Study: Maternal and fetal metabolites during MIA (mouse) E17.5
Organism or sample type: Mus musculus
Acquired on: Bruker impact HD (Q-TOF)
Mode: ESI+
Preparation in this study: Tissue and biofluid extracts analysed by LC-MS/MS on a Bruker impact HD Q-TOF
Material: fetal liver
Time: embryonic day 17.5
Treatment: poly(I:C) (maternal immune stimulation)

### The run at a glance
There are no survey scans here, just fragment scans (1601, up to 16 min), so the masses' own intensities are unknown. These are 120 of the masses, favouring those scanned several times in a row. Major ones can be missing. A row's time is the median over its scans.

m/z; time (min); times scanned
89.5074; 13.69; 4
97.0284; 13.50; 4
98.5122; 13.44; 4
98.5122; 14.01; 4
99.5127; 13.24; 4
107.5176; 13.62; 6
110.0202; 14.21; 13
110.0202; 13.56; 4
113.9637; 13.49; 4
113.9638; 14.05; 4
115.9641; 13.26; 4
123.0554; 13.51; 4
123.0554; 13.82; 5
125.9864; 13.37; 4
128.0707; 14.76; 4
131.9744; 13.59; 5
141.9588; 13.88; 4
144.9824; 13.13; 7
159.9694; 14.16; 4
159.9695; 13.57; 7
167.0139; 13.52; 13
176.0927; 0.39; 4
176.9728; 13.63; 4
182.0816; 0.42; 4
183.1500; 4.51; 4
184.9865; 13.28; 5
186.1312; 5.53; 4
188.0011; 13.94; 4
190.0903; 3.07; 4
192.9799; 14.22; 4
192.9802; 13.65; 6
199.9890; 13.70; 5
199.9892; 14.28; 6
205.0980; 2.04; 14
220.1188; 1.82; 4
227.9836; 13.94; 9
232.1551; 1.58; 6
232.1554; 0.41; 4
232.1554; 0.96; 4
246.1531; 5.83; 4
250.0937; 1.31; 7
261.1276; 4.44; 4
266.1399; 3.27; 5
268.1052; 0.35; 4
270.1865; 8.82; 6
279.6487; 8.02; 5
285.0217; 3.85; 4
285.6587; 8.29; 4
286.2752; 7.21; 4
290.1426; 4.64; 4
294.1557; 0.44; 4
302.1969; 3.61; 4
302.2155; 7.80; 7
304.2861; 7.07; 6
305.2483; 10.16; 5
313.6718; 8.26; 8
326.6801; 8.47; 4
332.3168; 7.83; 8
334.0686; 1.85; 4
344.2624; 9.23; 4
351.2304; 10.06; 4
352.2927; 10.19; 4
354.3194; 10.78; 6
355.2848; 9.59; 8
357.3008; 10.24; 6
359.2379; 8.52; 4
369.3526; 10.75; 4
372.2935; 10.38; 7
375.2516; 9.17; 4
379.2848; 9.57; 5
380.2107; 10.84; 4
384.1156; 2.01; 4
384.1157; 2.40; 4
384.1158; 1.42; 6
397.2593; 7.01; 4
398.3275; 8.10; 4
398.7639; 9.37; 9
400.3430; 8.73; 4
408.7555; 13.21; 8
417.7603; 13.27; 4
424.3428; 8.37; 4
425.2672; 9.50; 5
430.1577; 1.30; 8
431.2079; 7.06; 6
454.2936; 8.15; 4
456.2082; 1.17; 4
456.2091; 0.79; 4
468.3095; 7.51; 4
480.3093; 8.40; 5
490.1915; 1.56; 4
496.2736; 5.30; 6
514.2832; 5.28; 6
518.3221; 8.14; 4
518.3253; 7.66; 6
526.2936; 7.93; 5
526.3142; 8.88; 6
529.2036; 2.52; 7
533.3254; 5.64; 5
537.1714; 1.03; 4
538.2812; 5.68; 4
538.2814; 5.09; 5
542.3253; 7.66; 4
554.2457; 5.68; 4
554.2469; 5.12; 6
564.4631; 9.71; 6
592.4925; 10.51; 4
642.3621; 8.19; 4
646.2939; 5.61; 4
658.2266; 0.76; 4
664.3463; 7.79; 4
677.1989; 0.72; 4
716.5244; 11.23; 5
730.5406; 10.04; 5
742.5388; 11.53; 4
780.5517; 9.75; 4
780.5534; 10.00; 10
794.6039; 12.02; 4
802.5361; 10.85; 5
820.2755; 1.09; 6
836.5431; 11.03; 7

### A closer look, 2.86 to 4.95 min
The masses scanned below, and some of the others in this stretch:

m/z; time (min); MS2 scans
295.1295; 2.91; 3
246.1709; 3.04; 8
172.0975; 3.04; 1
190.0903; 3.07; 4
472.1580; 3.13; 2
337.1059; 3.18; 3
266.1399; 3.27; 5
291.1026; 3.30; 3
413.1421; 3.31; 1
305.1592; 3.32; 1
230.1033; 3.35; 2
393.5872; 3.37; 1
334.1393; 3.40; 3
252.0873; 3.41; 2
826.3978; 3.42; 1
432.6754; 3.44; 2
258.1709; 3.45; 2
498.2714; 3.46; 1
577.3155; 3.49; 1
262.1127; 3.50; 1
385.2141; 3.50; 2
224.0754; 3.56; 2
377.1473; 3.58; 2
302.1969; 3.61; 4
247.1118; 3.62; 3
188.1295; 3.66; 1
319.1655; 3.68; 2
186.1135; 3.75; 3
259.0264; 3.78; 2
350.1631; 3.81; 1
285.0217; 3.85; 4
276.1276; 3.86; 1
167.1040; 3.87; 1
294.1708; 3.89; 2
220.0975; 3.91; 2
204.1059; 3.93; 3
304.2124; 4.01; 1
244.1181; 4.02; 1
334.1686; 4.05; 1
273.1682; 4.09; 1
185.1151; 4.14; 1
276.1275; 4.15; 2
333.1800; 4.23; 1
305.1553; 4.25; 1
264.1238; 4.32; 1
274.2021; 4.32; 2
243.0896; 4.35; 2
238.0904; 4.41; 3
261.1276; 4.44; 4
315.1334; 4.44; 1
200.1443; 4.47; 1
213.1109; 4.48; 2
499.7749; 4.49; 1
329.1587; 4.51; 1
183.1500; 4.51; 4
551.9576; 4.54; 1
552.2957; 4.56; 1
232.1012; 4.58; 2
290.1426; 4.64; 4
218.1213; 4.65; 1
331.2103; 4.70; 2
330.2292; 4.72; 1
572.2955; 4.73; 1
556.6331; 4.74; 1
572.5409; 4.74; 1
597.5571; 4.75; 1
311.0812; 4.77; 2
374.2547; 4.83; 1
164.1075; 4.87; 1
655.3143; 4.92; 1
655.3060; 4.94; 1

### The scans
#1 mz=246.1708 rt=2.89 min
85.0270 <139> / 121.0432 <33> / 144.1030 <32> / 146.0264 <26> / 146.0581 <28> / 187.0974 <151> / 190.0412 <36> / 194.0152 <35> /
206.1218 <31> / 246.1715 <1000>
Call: Ion formula C12H24NO4+; adduct and structure open.

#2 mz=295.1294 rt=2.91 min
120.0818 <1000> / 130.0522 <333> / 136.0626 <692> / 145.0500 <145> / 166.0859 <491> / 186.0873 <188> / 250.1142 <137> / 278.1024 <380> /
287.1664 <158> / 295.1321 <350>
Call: Tentatively Glutamylphenylalanine, NC(CCC(=O)NC(Cc1ccccc1)C(=O)O)C(=O)O (C14H18N2O5, [M+H]+). Likely class: Carboxylic acids and derivatives.
Chance of each structure for C14H18N2O5 [M+H]+: Glutamylphenylalanine, NC(CCC(=O)NC(Cc1ccccc1)C(=O)O)C(=O)O 56%; not listed 44%
Peaks: 120.0818: C8H10N+ loss of C6H9NO5; 130.0522: C8H6N2+•; 136.0626: C7H8N2O+•; 145.0500: C6H9O4+ loss of C8H10N2O; 166.0859: C9H12NO2+ loss of C5H7NO3; 278.1024: C14H16NO5+ loss of NH3; 295.1321: C14H19N2O5+ precursor

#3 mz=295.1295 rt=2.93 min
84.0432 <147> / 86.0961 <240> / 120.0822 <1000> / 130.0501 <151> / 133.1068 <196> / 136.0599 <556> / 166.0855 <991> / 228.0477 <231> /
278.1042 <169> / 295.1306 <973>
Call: Ion formula C14H19N2O5+; adduct and structure open.

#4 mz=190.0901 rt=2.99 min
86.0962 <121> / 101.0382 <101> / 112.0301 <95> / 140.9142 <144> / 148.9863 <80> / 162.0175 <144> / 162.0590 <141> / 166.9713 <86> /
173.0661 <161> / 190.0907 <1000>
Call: Ion formula C8H16NO2S+; adduct and structure open. A better scan would help confirm this.

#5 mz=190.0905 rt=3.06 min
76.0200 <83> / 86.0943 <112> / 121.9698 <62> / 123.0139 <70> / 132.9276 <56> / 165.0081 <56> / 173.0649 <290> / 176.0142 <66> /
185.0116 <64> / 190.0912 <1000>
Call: Ion formula C8H16NO2S+; adduct and structure open. A better scan would help confirm this.

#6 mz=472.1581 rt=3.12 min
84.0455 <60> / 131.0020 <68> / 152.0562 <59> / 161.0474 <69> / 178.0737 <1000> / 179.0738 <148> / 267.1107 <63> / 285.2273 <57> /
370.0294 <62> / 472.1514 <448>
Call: Best ion formula, uncertain: C20H22N7O7+. A better scan would help confirm this.
Chance of each structure for C20H21N7O7 [M+H]+: 10-Formyldihydrofolate, Nc1nc2c(c(=O)[nH]1)N=C(CN(C=O)c1ccc(C(=O)NC(CCC(=O)O)C(=O)O)cc1)CN2 33%; not listed 67%
Peaks: 84.0455: C4H6NO+; 179.0738: C13H9N+•

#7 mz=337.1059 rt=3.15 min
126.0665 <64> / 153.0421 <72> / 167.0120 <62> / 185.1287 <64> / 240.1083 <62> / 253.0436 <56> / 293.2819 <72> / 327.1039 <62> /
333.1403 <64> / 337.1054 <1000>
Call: Ion formula C18H18NaO5+; adduct and structure open. Another ion of the same compound would help confirm this.

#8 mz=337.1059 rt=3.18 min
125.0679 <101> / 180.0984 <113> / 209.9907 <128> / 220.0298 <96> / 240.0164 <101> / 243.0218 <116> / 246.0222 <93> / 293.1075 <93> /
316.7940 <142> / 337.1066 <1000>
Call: Ion formula C18H18NaO5+; adduct and structure open. Another ion of the same compound would help confirm this.

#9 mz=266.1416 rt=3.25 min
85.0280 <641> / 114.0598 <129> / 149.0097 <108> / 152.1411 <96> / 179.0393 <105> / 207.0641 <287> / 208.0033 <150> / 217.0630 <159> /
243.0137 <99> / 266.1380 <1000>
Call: No confident match or formula.

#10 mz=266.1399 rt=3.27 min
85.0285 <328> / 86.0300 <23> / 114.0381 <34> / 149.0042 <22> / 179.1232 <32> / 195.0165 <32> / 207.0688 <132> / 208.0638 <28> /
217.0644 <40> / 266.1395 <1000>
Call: Best ion formula, uncertain: C14H20NO4+. A better scan would help confirm this.
Peaks: 85.0285: C4H5O2+ loss of C10H15NO2; 266.1395: C14H20NO4+ precursor

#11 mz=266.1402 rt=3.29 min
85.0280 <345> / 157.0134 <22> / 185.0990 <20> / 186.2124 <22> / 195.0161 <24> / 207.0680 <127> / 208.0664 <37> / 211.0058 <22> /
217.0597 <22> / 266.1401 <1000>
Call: Best ion formula, uncertain: C14H20NO4+.
Peaks: 85.0280: C4H5O2+ loss of C10H15NO2; 266.1401: C14H20NO4+ precursor

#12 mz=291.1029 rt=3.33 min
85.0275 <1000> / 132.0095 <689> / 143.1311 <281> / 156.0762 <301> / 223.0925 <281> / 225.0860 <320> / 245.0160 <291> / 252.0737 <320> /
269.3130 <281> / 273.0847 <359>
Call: Unknown.

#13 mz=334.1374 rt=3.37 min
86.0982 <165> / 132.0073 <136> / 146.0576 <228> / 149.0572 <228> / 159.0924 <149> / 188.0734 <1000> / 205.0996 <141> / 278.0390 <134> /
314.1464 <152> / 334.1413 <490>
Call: Unknown.

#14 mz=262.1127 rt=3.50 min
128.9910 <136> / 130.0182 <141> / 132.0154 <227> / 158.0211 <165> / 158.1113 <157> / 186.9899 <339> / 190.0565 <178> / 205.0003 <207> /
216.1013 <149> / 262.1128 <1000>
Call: Not annotated.

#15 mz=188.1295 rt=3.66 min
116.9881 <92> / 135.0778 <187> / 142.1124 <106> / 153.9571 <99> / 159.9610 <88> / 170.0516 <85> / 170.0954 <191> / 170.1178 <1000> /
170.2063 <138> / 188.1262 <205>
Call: Best ion formula, uncertain: C9H18NO3+.
Chance of each structure for C9H17NO3 [M+H]+: 8-amino-7-oxononanoic acid, CC(N)C(=O)CCCCCC(=O)O 19%; not listed 81%
Peaks: 170.1178: C9H16NO2+ loss of H2O; 188.1262: C9H18NO3+ precursor

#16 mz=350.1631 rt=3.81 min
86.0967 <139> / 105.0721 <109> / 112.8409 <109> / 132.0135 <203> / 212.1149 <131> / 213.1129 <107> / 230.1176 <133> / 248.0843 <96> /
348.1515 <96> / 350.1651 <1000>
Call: By mass alone: 86.0967 C5H12N+. Commonly read as 86.0967 (leucine or isoleucine immonium), though other structures fit.

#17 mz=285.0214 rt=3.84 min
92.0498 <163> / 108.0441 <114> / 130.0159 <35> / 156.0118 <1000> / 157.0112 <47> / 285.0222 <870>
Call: [M+H]+ of C10H9ClN4O2S: Sulfachloropyridazine, Nc1ccc(S(=O)(=O)Nc2ccc(Cl)nn2)cc1, or an isomer much like it. Likely class: Benzene and substituted derivatives.
Chance of each structure for C10H9ClN4O2S [M+H]+: Sulfachloropyridazine, Nc1ccc(S(=O)(=O)Nc2ccc(Cl)nn2)cc1 45%; Sulfaclozine, Nc1ccc(S(=O)(=O)Nc2cncc(Cl)n2)cc1 4%; not listed 51%
Peaks: 92.0498: C6H6N+ loss of C4H4ClN3O2S; 108.0441: C6H6NO+ loss of C4H4ClN3OS; 156.0118: C6H6NO2S+ loss of C4H4ClN3; 285.0222: C10H10ClN4O2S+ precursor

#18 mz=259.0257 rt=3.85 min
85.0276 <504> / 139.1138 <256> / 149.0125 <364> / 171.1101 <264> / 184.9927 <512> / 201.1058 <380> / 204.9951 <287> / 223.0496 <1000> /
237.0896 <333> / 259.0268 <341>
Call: Neutral losses: HCl to 223.0496, 3 H2O to 204.9951.

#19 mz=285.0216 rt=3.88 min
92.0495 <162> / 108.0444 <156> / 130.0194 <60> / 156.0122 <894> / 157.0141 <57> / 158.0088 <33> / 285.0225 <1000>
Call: [M+H]+ of C10H9ClN4O2S: Sulfachloropyridazine, Nc1ccc(S(=O)(=O)Nc2ccc(Cl)nn2)cc1, or an isomer much like it. Likely class: Benzene and substituted derivatives.
Chance of each structure for C10H9ClN4O2S [M+H]+: Sulfachloropyridazine, Nc1ccc(S(=O)(=O)Nc2ccc(Cl)nn2)cc1 45%; Sulfaclozine, Nc1ccc(S(=O)(=O)Nc2cncc(Cl)n2)cc1 4%; not listed 51%
Peaks: 92.0495: C6H6N+ loss of C4H4ClN3O2S; 108.0444: C6H6NO+ loss of C4H4ClN3OS; 156.0122: C6H6NO2S+ loss of C4H4ClN3; 285.0225: C10H10ClN4O2S+ precursor

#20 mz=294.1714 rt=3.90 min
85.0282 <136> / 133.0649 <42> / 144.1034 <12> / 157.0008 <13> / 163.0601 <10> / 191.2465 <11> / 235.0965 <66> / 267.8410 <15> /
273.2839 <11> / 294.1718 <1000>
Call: Ion formula C16H24NO4+; adduct and structure open.
Peaks: 85.0282: C4H5O2+; 133.0649: C9H9O+ loss of C7H15NO3; 235.0965: C13H15O4+ loss of C3H9N; 294.1718: C16H24NO4+ precursor

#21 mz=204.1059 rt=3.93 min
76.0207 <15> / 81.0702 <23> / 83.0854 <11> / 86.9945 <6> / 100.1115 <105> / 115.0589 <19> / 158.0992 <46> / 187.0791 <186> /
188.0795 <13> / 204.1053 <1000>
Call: C9H18NO2S+; most likely C9H17NO2S as [M+H]+. No structure assigned. Likely class: Carboxylic acids and derivatives.
Chance of each structure for C9H17NO2S [M+H]+: 2-pentyl-1,3-thiazolidine-4-carboxylic acid, CCCCCC1NC(C(=O)O)CS1 25%; 2-pentan-2-yl-1,3-thiazolidine-4-carboxylic acid, CCCC(C)C1NC(C(=O)O)CS1 10%; CC(C)CCC1NC(C(=O)O)CS1 (in silico) 6%; not listed 59%
Peaks: 76.0207: C2H6NS+ loss of C7H12O2; 81.0702: C6H9+ loss of C3H9NO2S; 83.0854: C6H11+ loss of C3H7NO2S; 100.1115: C6H14N+ loss of C3H4O2S; 158.0992: C8H16NS+ loss of CH2O2; 187.0791: C9H15O2S+ loss of NH3; 204.1053: C9H18NO2S+ precursor

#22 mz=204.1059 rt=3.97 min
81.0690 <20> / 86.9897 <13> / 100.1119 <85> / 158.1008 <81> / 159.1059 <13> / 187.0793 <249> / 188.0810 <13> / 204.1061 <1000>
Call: C9H18NO2S+; most likely C9H17NO2S as [M+H]+. No structure assigned. Likely class: Carboxylic acids and derivatives.
Chance of each structure for C9H17NO2S [M+H]+: 2-pentyl-1,3-thiazolidine-4-carboxylic acid, CCCCCC1NC(C(=O)O)CS1 25%; 2-pentan-2-yl-1,3-thiazolidine-4-carboxylic acid, CCCC(C)C1NC(C(=O)O)CS1 10%; CC(C)CCC1NC(C(=O)O)CS1 (in silico) 6%; not listed 59%
Peaks: 81.0690: C6H9+ loss of C3H9NO2S; 86.9897: C3H3OS+ loss of C6H15NO; 100.1119: C6H14N+ loss of C3H4O2S; 158.1008: C8H16NS+ loss of CH2O2; 187.0793: C9H15O2S+ loss of NH3; 204.1061: C9H18NO2S+ precursor

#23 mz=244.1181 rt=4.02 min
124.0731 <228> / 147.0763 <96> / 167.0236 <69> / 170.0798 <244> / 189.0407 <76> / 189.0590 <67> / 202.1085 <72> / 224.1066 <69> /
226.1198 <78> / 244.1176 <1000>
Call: Neutral losses: C2H2O to 202.1085.

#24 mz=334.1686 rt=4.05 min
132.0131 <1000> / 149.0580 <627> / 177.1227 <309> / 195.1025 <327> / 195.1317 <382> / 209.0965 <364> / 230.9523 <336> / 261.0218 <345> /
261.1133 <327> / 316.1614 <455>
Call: No annotation.

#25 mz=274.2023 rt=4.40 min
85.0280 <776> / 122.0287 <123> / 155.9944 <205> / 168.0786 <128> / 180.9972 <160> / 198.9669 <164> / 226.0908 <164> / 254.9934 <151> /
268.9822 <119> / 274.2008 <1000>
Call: A weak lead: CAR 7:0, C14H27NO4, [M+H]+.

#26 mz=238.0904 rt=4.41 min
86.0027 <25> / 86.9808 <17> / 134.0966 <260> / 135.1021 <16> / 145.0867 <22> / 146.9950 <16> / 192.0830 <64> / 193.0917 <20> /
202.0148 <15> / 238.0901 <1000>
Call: Best ion formula, uncertain: C12H16NO2S+.
Chance of each structure for C12H15NO2S [M+H]+: 2-(4-ethylphenyl)-1,3-thiazolidine-4-carboxylic acid, CCc1ccc(C2NC(C(=O)O)CS2)cc1 22%; Cc1cc(C)c2c(c1)N(C)CC(C(=O)O)S2 7%; not listed 71%
Peaks: 134.0966: C9H12N+ loss of C3H4O2S; 192.0830: C11H14NS+ loss of CH2O2; 238.0901: C12H16NO2S+ precursor

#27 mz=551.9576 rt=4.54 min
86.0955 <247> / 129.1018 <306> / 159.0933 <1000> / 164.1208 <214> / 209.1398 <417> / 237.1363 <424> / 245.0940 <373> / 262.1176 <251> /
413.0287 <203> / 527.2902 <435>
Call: By mass alone: 86.0955 C5H12N+. Commonly read as 86.0955 (leucine or isoleucine immonium), though other structures fit.

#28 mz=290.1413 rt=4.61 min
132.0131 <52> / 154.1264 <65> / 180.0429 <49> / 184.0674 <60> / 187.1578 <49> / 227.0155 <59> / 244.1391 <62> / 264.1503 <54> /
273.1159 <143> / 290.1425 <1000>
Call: Neutral losses: NH3 to 273.1159.

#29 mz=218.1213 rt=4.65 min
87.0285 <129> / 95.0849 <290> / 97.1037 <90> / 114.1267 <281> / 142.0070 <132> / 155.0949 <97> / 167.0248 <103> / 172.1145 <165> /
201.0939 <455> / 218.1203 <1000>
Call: C10H20NO2S+; most likely C10H19NO2S as [M+H]+. No structure assigned.

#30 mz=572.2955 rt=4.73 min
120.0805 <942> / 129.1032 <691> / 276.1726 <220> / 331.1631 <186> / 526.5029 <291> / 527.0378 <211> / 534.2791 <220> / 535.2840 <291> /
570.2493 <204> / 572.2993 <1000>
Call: By mass alone: 129.1032 C6H13N2O+, 120.0805 C8H10N+. Commonly read as 120.0805 (phenylalanine immonium), though other structures fit.

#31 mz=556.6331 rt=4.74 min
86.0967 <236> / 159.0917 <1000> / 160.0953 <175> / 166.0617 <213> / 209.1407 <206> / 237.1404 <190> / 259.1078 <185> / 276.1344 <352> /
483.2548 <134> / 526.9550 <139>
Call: By mass alone: 159.0917 C10H11N2+, 86.0967 C5H12N+. Commonly read as 159.0917 (tryptophan immonium), 86.0967 (leucine or isoleucine immonium), though other structures fit.

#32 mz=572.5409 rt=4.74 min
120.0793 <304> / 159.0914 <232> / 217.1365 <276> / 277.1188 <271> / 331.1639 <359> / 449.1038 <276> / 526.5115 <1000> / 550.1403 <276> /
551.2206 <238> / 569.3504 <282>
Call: By mass alone: 159.0914 C10H11N2+. Commonly read as 159.0914 (tryptophan immonium), though other structures fit.

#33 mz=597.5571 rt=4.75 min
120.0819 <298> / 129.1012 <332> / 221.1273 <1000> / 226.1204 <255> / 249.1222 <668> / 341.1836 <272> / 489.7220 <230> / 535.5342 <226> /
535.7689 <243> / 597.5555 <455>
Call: By mass alone: 120.0819 C8H10N+. Commonly read as 120.0819 (phenylalanine immonium), though other structures fit.

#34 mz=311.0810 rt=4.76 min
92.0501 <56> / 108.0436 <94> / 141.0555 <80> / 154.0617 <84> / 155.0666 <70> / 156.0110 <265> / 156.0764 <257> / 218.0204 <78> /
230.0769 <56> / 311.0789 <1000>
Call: [M+H]+ of C12H14N4O4S: Sulfadimethoxine, COc1cc(NS(=O)(=O)c2ccc(N)cc2)nc(OC)n1, or an isomer much like it. Likely class: Benzene and substituted derivatives.
Chance of each structure for C12H14N4O4S [M+H]+: Sulfadimethoxine, COc1cc(NS(=O)(=O)c2ccc(N)cc2)nc(OC)n1 37%; sulphamoprine, COc1cc(OC)nc(NS(=O)(=O)c2ccc(N)cc2)n1 9%; Sulfadoxine, COc1ncnc(NS(=O)(=O)c2ccc(N)cc2)c1OC 5%; not listed 49%
Peaks: 92.0501: C6H6N+; 108.0436: C6H6NO+; 141.0555: C7H9O3+ loss of C5H6N4OS; 154.0617: C6H8N3O2+ loss of C6H7NO2S; 156.0110: C6H6NO2S+ loss of C6H9N3O2; 156.0764: C6H10N3O2+ loss of C6H5NO2S; 311.0789: C12H15N4O4S+ precursor

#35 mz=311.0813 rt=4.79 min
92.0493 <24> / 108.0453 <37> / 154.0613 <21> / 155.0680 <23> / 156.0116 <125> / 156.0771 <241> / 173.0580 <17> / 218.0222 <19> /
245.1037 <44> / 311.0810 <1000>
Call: Putatively Sulfadimethoxine (C12H14N4O4S, [M+H]+): COc1cc(NS(=O)(=O)c2ccc(N)cc2)nc(OC)n1 The isomer Sulfadoxine (COc1ncnc(NS(=O)(=O)c2ccc(N)cc2)c1OC) fits about as well. Compound class: Benzenoids / Benzene and substituted derivatives.
Peaks: 92.0493: C6H6N+; 108.0453: C6H6NO+; 154.0613: C6H8N3O2+ loss of C6H7NO2S; 156.0116: C6H6NO2S+ loss of C6H9N3O2; 156.0771: C6H10N3O2+ loss of C6H5NO2S; 218.0222: C6H8N3O4S+ loss of C6H7N; 245.1037: C12H13N4O2+ loss of H2O2S; 311.0810: C12H15N4O4S+ precursor

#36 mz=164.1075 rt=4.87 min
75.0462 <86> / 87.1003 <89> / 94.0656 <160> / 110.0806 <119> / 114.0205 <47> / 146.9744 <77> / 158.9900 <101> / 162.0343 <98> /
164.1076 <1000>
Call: C10H14NO+; most likely C10H13NO as [M+H]+. No structure assigned.

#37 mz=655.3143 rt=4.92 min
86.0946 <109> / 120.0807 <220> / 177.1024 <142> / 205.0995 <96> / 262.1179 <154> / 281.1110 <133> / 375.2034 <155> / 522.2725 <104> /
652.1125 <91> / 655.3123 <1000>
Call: By mass alone: 120.0807 C8H10N+. Commonly read as 120.0807 (phenylalanine immonium), though other structures fit.

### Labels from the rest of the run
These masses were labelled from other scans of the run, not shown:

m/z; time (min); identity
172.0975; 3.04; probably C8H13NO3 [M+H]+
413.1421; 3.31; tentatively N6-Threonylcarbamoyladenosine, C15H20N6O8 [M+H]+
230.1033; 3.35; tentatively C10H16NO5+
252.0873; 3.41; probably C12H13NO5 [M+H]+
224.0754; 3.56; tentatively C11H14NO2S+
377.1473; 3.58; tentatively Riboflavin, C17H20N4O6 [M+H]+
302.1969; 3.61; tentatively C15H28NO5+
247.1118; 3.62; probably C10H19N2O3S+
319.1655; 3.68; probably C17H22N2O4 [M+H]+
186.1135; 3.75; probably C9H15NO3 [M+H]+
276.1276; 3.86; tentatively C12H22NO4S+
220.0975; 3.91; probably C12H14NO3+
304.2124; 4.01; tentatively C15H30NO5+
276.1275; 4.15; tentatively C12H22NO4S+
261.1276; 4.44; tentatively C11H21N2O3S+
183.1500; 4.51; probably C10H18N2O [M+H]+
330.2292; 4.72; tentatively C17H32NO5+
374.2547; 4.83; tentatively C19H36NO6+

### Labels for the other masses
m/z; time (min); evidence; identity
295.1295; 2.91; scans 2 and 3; tentatively Glutamylphenylalanine, C14H18N2O5 [M+H]+
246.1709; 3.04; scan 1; probably C12H24NO4+
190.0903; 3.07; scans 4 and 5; probably C8H16NO2S+
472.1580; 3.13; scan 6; tentatively C20H22N7O7+
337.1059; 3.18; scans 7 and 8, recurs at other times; probably C18H18NaO5+ (perhaps background, or a peak's tail)
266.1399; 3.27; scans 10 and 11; tentatively C14H20NO4+
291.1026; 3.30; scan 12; unlabelled
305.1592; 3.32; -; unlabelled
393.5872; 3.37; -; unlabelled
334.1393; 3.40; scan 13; unlabelled
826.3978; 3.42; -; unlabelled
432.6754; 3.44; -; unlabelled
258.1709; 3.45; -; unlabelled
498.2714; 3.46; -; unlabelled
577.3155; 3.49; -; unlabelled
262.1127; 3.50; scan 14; unlabelled
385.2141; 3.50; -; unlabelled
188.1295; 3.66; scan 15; tentatively C9H18NO3+
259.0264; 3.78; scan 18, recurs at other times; unlabelled (perhaps background, or a peak's tail)
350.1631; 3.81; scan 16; unlabelled
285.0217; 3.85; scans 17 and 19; Sulfachloropyridazine or an isomer, C10H9ClN4O2S [M+H]+, often an added standard
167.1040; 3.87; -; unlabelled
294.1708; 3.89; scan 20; C16H24NO4+
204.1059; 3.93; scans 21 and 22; probably C9H17NO2S [M+H]+
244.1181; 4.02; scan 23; unlabelled
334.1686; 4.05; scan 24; unlabelled
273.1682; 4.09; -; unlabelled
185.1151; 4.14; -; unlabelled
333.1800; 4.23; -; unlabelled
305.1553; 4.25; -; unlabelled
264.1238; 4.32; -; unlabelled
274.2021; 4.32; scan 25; tentatively CAR 7:0, C14H27NO4 [M+H]+
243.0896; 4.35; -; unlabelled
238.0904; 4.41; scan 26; tentatively C12H16NO2S+
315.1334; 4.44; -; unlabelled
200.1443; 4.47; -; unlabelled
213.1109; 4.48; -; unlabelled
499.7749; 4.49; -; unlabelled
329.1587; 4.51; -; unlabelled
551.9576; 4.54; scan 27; unlabelled
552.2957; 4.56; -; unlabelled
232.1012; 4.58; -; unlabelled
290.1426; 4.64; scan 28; unlabelled
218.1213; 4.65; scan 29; probably C10H19NO2S [M+H]+
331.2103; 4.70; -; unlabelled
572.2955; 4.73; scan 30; unlabelled
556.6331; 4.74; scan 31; unlabelled
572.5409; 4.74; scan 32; unlabelled
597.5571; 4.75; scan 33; unlabelled
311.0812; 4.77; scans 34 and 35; Sulfadimethoxine or an isomer, C12H14N4O4S [M+H]+, often an added standard
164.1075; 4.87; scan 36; probably C10H13NO [M+H]+
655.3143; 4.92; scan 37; unlabelled
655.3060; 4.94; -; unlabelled